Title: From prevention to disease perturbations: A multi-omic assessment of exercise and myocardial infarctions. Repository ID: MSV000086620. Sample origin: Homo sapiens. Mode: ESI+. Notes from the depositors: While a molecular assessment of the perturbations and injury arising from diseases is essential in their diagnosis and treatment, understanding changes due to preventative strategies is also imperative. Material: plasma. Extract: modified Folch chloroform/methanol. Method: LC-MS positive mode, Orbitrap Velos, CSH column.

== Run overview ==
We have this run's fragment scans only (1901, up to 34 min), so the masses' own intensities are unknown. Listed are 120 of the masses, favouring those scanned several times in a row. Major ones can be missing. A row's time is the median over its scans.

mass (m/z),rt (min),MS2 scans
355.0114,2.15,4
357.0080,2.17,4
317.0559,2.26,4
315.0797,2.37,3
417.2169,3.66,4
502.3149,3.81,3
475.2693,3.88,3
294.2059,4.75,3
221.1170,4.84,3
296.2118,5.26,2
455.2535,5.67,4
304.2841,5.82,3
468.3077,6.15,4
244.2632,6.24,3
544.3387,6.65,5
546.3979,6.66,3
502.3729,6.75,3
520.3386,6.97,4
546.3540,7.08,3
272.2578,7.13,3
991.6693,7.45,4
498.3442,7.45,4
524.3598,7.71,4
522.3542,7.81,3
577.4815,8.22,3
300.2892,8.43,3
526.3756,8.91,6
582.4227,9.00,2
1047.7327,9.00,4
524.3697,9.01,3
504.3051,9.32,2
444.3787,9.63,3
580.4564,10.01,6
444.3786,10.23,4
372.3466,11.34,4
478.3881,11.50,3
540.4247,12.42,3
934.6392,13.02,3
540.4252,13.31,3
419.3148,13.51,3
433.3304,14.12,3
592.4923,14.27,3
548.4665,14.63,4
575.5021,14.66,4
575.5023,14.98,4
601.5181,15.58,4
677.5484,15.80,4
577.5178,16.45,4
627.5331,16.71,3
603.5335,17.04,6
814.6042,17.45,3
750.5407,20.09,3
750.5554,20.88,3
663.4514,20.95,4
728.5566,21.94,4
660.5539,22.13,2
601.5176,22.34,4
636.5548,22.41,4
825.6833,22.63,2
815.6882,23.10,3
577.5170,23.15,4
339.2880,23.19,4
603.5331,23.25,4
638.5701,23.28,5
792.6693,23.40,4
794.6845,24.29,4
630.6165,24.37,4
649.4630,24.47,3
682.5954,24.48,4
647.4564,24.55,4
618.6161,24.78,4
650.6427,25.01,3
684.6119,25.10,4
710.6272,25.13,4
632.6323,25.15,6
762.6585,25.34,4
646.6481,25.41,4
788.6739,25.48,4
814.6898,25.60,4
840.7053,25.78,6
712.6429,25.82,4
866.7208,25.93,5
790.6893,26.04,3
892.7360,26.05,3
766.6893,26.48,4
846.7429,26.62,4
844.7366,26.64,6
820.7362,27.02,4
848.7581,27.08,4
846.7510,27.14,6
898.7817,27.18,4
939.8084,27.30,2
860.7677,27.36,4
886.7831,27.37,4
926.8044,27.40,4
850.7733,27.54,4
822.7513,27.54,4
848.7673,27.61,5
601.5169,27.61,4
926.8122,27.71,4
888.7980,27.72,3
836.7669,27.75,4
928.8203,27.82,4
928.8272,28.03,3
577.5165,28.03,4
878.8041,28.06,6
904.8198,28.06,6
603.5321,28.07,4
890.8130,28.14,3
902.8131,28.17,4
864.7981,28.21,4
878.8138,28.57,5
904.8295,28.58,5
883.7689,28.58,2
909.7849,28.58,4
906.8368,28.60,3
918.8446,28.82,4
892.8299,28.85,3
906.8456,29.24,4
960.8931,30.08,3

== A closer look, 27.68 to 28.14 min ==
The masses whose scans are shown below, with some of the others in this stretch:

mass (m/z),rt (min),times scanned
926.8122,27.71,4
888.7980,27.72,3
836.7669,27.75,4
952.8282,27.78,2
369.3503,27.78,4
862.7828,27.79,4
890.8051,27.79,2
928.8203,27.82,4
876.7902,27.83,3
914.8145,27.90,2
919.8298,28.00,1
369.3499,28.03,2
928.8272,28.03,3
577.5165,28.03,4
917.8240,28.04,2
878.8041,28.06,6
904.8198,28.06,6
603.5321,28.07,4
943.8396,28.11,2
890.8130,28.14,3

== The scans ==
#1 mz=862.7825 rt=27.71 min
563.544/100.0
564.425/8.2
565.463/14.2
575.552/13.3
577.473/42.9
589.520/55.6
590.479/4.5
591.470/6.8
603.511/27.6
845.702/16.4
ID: The ion is C54H104NO6+.

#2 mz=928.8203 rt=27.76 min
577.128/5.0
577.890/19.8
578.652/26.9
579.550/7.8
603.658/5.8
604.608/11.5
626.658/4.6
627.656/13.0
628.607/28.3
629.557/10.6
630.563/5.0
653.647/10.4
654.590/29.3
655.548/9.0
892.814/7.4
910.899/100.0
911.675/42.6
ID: Tentative composition C59H108NO6+. The selected precursor is its M+2 isotope peak.

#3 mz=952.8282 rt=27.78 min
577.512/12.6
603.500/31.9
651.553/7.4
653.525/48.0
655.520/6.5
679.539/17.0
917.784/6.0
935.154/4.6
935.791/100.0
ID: Tentative composition C61H110NO6+.

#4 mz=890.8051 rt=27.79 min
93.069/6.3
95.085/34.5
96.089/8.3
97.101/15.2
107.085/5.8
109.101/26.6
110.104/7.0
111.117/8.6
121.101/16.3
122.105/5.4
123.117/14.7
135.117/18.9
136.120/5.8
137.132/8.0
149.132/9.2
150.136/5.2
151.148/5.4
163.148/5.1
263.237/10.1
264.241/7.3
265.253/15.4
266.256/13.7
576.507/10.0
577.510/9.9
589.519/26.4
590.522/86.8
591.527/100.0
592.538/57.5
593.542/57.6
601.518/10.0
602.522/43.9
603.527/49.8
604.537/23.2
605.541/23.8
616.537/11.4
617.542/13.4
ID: Tentative composition C56H106NO6+. The selected precursor is its M+2 isotope peak.

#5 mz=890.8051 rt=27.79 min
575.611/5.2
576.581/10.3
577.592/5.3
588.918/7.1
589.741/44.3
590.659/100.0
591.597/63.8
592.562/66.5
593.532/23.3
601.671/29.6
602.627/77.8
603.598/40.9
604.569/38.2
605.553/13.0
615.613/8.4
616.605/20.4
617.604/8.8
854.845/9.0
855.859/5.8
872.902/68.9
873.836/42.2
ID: Tentative composition C56H106NO6+. The selected precursor is its M+2 isotope peak.

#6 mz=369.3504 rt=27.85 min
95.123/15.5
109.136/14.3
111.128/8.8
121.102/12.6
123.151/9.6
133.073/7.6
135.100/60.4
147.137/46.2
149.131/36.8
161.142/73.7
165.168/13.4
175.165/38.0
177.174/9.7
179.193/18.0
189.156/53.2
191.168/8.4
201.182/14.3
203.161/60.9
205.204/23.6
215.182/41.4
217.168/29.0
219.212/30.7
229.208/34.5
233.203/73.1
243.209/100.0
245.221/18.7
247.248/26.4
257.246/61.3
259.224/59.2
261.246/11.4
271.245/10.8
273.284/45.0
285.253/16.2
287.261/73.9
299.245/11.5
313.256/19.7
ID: Tentative composition C27H45+. This scan alone may not settle the call. Much of the strong signal is not assigned to this ion.

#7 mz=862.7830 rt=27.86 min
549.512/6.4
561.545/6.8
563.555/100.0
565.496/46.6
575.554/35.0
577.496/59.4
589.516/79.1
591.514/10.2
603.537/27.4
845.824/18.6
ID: The ion is C54H104NO6+. Much of the strong signal is not assigned to this ion.

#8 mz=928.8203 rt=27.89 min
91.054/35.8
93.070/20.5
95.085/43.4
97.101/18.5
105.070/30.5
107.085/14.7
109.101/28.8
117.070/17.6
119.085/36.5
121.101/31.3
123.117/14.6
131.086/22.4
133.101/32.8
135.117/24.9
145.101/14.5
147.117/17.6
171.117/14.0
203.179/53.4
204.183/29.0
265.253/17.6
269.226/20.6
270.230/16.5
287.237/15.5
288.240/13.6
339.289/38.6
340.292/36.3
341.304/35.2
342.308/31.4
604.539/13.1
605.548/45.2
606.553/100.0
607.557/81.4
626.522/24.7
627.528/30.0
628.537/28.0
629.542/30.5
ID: Tentative composition C59H108NO6+. Class: Glycerolipids. The selected precursor is its M+2 isotope peak.

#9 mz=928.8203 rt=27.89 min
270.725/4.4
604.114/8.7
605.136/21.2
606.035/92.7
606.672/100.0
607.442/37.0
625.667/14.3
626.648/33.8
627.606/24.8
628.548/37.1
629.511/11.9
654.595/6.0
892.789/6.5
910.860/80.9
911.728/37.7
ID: Tentative composition C59H108NO6+. The selected precursor is its M+2 isotope peak.

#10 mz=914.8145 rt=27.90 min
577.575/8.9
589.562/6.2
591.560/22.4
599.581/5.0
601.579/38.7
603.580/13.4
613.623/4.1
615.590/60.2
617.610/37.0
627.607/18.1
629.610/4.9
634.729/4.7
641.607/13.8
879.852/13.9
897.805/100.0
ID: Tentative composition C58H108NO6+. Class: Glycerolipids.
Peak formulas, by exact mass:
  m/z 641.607 C40H81O5+
  m/z 627.607 C43H79O2+
  m/z 615.590 C38H79O5+
  m/z 601.579 C40H75NO2+•

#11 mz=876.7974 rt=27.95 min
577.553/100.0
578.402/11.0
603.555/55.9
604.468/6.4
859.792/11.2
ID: Tentative composition C55H106NO6+.

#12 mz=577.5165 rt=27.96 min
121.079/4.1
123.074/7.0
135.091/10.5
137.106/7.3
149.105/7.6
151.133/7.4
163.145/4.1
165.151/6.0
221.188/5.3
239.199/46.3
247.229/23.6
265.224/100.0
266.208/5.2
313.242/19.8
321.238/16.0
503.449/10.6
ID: Tentative composition C37H69O4+. This scan alone may not settle the call.

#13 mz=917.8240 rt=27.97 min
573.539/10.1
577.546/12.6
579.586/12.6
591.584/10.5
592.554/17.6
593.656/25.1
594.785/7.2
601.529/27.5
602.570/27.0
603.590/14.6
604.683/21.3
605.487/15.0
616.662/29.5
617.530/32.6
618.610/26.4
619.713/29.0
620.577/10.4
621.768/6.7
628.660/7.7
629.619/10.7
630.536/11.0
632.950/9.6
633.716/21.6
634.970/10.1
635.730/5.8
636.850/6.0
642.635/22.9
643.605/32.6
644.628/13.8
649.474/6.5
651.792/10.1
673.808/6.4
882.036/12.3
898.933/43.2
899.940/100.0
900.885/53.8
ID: Tentative composition C57H109N2O6+. This scan alone may not settle the call.

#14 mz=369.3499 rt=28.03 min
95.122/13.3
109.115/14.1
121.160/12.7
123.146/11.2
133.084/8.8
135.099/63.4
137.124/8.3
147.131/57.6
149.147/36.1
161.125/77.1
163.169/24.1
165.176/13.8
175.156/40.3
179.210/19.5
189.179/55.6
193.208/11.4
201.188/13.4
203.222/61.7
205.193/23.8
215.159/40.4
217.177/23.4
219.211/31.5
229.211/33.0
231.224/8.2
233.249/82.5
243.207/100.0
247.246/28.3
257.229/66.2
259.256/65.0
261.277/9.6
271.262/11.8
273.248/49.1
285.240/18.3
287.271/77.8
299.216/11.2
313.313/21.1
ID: Tentative composition C27H45+. This scan alone may not settle the call. Much of the strong signal is not assigned to this ion.

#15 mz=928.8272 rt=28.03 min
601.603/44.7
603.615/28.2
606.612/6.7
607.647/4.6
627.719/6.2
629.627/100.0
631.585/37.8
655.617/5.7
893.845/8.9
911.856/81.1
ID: The ion is C59H110NO6+. This scan alone may not settle the call.

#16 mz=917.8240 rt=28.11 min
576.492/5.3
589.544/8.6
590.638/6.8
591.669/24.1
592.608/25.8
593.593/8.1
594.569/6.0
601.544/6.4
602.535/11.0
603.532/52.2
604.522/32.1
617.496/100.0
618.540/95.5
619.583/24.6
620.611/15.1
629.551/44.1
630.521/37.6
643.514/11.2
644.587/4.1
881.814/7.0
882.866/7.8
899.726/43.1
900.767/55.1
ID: Tentative composition C57H109N2O6+. This scan alone may not settle the call.

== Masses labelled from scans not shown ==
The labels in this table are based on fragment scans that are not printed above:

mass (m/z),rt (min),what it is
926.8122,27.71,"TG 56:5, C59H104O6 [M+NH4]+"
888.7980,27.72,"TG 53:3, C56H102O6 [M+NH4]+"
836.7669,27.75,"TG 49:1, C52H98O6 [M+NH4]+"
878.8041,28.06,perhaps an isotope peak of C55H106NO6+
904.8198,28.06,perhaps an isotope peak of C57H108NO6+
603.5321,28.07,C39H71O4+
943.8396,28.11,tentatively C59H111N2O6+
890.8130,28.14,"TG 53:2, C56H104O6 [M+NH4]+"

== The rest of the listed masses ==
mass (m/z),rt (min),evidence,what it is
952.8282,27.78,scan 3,tentatively C61H110NO6+
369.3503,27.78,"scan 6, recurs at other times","tentatively C27H45+ (the spectrum may be mixed) (perhaps background, or a peak's tail)"
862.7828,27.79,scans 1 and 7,probably C54H104NO6+
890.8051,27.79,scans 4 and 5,perhaps an isotope peak of C56H106NO6+
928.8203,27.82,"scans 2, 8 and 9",perhaps an isotope peak of C59H108NO6+
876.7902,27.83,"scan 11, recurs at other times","tentatively C55H106NO6+ (perhaps background, or a peak's tail)"
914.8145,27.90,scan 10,tentatively C58H108NO6+
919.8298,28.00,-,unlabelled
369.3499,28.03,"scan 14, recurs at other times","tentatively C27H45+ (the spectrum may be mixed) (perhaps background, or a peak's tail)"
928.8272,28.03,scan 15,probably C59H110NO6+
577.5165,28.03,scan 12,tentatively C37H69O4+
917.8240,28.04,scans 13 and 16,tentatively C57H109N2O6+